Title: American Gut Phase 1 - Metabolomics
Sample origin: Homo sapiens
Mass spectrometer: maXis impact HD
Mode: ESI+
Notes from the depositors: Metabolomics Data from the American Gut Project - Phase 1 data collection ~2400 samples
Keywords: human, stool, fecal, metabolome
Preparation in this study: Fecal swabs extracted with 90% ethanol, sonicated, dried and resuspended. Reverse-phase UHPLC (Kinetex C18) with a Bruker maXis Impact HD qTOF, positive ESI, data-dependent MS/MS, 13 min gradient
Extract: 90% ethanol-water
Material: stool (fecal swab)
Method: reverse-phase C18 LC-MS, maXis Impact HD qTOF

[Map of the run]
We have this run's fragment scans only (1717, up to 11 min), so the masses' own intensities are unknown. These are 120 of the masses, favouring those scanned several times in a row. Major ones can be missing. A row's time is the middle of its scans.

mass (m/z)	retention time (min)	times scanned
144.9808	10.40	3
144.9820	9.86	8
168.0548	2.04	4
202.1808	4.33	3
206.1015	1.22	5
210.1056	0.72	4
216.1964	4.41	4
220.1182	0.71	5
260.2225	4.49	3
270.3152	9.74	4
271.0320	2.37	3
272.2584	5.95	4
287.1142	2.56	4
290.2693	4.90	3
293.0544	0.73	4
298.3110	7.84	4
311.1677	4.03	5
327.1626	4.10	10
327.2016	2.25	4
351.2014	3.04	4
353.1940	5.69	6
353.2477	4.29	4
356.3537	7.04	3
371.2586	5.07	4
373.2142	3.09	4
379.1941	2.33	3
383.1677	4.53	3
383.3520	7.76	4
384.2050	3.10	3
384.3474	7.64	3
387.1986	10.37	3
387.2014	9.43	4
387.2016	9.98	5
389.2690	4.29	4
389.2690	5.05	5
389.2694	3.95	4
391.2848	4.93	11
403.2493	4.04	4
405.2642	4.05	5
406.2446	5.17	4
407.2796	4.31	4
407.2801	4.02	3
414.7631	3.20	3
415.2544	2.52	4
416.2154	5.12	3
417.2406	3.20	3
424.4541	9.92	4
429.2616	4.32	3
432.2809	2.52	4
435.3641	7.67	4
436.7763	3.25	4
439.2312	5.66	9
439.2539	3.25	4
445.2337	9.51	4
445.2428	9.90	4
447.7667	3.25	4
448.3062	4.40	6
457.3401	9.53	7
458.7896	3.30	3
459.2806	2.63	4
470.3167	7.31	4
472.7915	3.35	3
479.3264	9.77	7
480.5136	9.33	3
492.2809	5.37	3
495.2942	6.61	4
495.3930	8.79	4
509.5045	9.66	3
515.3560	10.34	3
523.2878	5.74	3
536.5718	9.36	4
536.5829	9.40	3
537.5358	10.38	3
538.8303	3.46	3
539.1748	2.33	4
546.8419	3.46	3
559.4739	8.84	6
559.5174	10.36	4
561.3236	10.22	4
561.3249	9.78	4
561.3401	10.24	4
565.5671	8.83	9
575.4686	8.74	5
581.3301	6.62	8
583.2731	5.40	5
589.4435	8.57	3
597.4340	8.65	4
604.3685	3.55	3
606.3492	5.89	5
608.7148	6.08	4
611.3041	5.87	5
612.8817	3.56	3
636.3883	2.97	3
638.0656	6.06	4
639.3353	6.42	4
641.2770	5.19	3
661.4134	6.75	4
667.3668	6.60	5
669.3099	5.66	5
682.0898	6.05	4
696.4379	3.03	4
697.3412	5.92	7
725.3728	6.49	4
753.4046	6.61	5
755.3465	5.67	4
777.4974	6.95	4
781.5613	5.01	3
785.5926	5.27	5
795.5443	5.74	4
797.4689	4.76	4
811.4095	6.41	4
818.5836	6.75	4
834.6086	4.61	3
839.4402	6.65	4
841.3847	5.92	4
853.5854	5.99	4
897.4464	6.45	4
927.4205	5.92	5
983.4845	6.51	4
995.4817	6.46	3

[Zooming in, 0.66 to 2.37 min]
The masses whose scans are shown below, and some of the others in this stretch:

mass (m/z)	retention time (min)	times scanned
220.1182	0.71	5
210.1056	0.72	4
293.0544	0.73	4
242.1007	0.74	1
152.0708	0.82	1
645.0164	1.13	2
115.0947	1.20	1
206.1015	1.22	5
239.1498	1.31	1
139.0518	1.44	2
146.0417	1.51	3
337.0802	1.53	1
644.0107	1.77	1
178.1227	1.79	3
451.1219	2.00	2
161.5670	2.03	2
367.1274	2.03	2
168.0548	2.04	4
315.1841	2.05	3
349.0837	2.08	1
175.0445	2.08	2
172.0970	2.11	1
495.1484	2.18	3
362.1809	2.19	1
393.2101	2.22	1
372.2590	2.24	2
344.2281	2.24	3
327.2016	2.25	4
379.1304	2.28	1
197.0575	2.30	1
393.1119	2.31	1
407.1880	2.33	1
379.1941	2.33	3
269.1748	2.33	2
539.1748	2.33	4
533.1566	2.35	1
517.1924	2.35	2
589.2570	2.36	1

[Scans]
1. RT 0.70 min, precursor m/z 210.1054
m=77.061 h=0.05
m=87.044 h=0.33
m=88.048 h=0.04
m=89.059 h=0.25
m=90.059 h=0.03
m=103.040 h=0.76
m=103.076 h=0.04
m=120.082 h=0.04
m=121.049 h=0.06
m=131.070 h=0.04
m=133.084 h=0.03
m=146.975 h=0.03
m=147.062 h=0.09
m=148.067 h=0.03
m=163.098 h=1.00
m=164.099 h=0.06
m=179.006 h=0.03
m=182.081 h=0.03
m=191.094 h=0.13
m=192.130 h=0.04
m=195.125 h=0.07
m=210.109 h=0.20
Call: No confident match or formula.

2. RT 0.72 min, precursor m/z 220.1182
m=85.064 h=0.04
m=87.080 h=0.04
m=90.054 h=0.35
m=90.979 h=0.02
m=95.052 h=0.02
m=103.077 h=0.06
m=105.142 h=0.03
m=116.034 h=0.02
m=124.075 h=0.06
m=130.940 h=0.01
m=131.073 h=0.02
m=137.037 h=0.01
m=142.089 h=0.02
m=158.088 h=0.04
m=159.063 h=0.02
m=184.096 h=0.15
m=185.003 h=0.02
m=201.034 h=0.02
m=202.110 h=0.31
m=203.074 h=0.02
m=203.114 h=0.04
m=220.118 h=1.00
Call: [M+H]+ of C9H17NO5, probably pantothenic acid, CC(C)(CO)C(O)C(=O)NCCC(=O)O. Confidence 0.82.
Structure candidates for C9H17NO5 [M+H]+, most likely first: 0.82 pantothenic acid, CC(C)(CO)C(O)C(=O)NCCC(=O)O; 0.18 other
Annotated peaks: 85.064 C5H9O+; 87.080 C5H11O+; 90.054 C3H8NO2+; 116.034 C4H6NO3+ (*C(=O)NCCC(=O)O); 124.075 C7H10NO+; 184.096 C9H14NO3+ (2 H2O lost); 220.118 C9H18NO5+ (precursor)

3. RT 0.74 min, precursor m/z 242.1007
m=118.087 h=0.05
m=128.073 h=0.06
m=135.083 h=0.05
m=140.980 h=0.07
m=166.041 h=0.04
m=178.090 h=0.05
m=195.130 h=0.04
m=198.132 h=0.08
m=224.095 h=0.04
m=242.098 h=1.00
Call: Appears at about the same time as scan 2, and the two masses fit one molecule, C9H17NO5, as [M+H]+ there and [M+Na]+ here. The ion is then C9H17NNaO5+.

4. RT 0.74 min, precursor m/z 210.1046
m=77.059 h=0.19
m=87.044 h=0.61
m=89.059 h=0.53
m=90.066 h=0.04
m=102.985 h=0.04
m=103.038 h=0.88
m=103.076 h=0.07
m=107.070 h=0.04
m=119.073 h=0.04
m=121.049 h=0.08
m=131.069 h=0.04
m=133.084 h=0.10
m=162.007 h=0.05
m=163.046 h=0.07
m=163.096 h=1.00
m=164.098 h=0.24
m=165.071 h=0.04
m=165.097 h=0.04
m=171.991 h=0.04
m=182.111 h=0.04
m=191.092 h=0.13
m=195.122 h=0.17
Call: Not annotated.

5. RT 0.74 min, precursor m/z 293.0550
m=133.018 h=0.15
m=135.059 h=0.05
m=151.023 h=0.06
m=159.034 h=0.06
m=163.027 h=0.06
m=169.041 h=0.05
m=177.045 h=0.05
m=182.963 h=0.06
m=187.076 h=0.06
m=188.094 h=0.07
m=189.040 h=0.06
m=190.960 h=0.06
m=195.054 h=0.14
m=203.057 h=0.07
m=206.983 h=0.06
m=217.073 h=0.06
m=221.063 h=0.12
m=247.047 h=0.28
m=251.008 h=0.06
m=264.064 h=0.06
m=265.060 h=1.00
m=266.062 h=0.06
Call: Best ion formula, uncertain: C16H9N2O4+. Confidence 0.57.
Annotated peaks: 265.060 C15H9N2O3+ (CO lost)

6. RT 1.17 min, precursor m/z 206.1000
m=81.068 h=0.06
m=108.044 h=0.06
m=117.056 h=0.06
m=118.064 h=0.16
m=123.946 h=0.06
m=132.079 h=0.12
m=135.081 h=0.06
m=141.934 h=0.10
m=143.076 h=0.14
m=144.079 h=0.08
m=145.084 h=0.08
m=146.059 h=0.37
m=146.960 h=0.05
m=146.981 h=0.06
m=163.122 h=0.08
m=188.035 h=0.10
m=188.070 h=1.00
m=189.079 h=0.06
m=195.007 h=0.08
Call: Low-mass fragments fit 118.064 C8H8N+.

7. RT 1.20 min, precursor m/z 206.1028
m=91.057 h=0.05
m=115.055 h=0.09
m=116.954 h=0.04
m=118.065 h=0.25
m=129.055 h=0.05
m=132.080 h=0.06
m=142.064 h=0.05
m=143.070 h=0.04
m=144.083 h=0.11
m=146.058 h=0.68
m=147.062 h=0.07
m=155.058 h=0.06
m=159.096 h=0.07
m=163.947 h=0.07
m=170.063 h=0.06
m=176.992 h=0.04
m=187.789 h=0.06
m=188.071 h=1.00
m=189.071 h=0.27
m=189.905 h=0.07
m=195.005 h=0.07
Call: Low-mass fragments fit 132.080 C9H10N+.

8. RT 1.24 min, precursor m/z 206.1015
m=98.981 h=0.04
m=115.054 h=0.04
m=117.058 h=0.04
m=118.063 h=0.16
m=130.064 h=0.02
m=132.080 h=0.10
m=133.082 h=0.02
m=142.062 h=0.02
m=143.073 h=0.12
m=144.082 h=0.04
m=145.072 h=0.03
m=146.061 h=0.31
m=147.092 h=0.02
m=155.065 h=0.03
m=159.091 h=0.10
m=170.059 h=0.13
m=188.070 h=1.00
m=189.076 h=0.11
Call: No confident match or formula.

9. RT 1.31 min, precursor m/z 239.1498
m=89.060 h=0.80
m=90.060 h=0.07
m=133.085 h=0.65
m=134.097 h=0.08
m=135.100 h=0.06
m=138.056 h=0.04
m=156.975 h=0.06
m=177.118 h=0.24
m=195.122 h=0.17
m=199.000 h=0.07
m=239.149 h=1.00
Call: [M+H]+ of C10H22O6, probably pentaethylene glycol, OCCOCCOCCOCCOCCO. Confidence 0.72. Likely class: Organooxygen compounds.
Structure candidates for C10H22O6 [M+H]+, most likely first: 0.72 pentaethylene glycol, OCCOCCOCCOCCOCCO; 0.28 other
Annotated peaks: 89.060 C4H9O2+ (*CCOCCO); 133.085 C6H13O3+ (*CCOCCOCCO); 135.100 C6H15O3+ (*CCOCCOCCO); 195.122 C8H19O5+ (C2H4O lost); 239.149 C10H23O6+ (precursor)

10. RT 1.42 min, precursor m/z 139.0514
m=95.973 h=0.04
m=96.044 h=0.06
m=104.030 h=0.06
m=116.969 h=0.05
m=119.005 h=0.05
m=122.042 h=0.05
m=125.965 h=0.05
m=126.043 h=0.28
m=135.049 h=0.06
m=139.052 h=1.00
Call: Best ion formula, uncertain: C4H12O3P+. A better scan would help confirm this.

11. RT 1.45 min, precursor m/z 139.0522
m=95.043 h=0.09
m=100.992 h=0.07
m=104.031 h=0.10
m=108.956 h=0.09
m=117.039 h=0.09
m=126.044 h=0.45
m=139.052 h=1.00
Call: Likely formula C4H11O3P ([M+H]+, ion C4H12O3P+). A better scan would help confirm this. Confidence 0.77.

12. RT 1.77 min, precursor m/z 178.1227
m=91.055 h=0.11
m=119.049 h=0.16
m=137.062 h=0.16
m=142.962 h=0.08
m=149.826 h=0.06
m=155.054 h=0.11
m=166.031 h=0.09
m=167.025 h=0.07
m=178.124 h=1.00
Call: Ion formula C11H16NO+; adduct and structure open.

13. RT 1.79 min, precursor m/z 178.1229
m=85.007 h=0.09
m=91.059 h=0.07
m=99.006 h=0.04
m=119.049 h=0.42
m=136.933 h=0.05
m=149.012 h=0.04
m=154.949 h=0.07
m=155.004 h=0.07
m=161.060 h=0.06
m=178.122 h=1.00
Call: Best ion formula, uncertain: C11H16NO+.

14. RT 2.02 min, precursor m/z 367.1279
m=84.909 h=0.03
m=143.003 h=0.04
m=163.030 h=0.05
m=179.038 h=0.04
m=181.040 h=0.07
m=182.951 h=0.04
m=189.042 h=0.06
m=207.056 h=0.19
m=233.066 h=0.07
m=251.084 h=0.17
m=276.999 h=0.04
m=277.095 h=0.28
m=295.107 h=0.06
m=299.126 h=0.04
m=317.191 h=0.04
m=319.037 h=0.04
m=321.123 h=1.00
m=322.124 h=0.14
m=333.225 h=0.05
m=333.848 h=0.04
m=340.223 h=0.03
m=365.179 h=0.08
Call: Best ion formula, uncertain: C20H19N2O5+. A better scan would help confirm this. Confidence 0.82.
Annotated peaks: 207.056 C13H7N2O+; 277.095 C14H15NO5+•; 295.107 C17H15N2O3+ (C3H4O2 lost); 321.123 C19H17N2O3+ (CH2O2 lost)

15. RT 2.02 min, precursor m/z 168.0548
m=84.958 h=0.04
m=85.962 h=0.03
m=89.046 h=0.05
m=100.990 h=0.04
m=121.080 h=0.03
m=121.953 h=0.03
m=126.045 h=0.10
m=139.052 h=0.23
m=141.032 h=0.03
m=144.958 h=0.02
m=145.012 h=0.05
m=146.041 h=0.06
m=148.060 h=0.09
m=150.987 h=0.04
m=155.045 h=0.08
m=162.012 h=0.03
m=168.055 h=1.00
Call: Neutral losses: C2H2O to 126.045.

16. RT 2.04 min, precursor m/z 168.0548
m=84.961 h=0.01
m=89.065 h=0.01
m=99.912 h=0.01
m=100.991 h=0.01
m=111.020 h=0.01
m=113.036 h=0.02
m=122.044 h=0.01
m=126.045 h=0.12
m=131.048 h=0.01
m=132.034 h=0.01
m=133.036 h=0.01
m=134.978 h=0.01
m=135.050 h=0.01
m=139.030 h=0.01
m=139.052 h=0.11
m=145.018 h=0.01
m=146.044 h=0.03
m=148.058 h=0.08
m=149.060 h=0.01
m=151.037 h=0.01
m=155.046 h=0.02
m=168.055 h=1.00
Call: Neutral losses: C2H2O to 126.045.

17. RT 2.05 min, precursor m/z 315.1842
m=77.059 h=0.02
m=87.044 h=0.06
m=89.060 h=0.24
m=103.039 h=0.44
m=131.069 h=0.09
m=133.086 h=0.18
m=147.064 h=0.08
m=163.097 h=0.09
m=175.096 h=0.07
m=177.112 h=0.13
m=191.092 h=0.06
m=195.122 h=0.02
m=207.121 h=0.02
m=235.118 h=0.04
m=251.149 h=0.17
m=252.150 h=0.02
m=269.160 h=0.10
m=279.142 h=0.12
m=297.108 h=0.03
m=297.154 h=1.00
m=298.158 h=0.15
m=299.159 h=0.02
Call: Reads as magnesium adduct ion (MgC15H31O3S+). Confidence 0.50.

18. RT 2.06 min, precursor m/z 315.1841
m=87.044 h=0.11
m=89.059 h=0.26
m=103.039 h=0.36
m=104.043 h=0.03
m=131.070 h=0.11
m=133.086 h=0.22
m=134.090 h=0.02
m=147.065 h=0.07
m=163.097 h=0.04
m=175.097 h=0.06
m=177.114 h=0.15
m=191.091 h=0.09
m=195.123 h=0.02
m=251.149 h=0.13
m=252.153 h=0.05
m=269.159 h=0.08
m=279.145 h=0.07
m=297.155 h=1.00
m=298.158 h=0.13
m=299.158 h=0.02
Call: Reads as magnesium adduct ion (MgC15H31O3S+). Confidence 0.50.

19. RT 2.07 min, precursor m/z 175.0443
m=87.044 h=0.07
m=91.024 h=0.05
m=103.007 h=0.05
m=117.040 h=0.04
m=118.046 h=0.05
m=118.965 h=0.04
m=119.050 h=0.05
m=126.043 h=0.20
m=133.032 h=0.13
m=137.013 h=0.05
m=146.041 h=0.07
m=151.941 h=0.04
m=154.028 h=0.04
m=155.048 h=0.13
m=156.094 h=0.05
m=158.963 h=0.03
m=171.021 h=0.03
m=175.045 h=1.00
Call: Neutral losses: C2H2O to 133.032.

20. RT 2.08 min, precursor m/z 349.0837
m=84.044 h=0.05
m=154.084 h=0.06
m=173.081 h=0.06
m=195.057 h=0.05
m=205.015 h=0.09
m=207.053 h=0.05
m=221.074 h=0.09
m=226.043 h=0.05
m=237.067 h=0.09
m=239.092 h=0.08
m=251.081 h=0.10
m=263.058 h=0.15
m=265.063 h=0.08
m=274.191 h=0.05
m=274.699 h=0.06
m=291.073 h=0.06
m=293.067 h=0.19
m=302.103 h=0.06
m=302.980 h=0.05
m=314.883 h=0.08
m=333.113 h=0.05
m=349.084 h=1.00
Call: Low-mass fragments fit 84.044 C4H6NO+.

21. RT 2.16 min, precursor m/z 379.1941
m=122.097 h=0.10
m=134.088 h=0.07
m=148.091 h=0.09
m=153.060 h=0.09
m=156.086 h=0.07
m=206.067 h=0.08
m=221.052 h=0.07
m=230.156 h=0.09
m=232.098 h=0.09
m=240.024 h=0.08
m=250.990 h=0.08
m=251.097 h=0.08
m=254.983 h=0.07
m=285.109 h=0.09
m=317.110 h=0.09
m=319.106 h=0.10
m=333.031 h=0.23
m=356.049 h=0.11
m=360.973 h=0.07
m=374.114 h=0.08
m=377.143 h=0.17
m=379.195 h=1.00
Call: Low-mass fragments fit 122.097 C8H12N+.

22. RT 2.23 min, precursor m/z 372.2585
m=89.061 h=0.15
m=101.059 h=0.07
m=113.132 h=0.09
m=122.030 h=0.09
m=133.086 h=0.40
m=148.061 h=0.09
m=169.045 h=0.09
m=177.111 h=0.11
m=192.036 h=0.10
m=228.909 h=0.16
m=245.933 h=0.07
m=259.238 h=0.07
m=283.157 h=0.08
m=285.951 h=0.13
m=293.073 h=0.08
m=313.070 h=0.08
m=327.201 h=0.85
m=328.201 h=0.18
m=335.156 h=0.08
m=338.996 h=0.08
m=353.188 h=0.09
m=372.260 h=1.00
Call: Neutral losses: C2H7N to 327.201. Low-mass fragments fit 133.086 C6H13O3+, 113.132 C8H17+.

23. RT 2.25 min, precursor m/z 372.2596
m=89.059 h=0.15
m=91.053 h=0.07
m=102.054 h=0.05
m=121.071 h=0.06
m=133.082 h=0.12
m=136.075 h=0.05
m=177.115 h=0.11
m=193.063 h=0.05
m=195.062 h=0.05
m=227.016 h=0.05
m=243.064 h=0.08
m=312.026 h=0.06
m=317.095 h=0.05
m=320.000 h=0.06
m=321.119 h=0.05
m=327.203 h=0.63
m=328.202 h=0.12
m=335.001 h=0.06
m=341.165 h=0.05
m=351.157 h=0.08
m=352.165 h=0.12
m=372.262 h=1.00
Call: Low-mass fragments fit 102.054 C4H8NO2+, 89.059 C4H9O2+.

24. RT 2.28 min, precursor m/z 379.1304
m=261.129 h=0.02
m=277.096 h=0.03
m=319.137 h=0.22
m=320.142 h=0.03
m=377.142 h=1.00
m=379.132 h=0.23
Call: Best ion formula, uncertain: C21H24KO4+. This ion alone may not settle the call. Some main peaks are unassigned, so the spectrum may be mixed.

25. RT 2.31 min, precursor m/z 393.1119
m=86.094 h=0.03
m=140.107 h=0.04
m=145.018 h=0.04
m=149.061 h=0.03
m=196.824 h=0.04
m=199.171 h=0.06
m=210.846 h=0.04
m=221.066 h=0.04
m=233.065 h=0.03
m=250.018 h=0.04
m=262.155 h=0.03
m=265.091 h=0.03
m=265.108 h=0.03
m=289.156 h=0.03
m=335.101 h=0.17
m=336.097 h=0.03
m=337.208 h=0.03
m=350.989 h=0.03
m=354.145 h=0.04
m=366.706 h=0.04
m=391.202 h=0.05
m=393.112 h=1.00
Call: Low-mass fragments fit 140.107 C8H14NO+.

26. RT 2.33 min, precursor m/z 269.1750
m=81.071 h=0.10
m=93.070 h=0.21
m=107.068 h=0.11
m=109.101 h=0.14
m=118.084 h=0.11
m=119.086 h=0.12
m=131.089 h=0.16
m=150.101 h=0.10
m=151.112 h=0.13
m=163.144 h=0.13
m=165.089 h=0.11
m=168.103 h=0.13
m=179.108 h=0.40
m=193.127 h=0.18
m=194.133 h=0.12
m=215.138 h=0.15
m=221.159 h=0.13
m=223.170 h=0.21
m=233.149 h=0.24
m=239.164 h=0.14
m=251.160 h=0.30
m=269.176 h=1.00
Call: Neutral losses: CH2O to 239.164, CH2O2 to 223.170. Low-mass fragments fit 151.112 C10H15O+, 150.101 C8H12N3+, 119.086 C9H11+, 109.101 C8H13+, 93.070 C7H9+.

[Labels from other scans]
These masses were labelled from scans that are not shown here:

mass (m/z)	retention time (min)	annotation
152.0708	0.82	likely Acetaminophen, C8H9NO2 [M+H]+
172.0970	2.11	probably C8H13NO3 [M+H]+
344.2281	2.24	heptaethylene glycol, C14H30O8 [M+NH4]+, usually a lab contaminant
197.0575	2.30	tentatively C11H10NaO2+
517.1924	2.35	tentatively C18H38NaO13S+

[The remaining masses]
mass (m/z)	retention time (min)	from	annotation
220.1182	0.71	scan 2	likely pantothenic acid, C9H17NO5 [M+H]+
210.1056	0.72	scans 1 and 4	unknown
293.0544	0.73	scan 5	tentatively C16H9N2O4+
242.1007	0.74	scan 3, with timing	probably [M+Na]+ of the molecule that gives 220.1182 (likely pantothenic acid)
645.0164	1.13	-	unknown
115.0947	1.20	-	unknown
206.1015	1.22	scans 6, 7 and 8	unknown
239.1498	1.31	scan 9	likely pentaethylene glycol, C10H22O6 [M+H]+, usually a lab contaminant
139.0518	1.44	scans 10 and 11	probably C4H11O3P [M+H]+
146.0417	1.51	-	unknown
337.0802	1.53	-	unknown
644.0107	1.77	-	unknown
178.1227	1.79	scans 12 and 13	probably C11H16NO+
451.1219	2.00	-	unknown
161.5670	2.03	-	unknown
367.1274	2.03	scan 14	tentatively C20H19N2O5+
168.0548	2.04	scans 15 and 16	unknown
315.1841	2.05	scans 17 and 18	probably a magnesium adduct ion
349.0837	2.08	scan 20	unknown
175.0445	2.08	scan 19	unknown
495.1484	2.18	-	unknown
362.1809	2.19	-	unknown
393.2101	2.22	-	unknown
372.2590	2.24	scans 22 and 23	unknown
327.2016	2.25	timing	probably [M+H]+ of the molecule that gives 344.2281 (heptaethylene glycol), usually a lab contaminant
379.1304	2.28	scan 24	tentatively C21H24KO4+ (the spectrum may be mixed)
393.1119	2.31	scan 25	unknown
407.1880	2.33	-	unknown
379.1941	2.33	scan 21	unknown
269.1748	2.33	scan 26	unknown
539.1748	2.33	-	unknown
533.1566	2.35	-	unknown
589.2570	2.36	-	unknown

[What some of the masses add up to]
- At 0.71 min, 2 masses probably come from one molecule, likely pantothenic acid (C9H17NO5): 220.1182 [M+H]+ and 242.1007 [M+Na]+.
- At 2.24 min, 2 masses probably come from one molecule, heptaethylene glycol (C14H30O8), usually a lab contaminant: 344.2281 [M+NH4]+ and 327.2016 [M+H]+.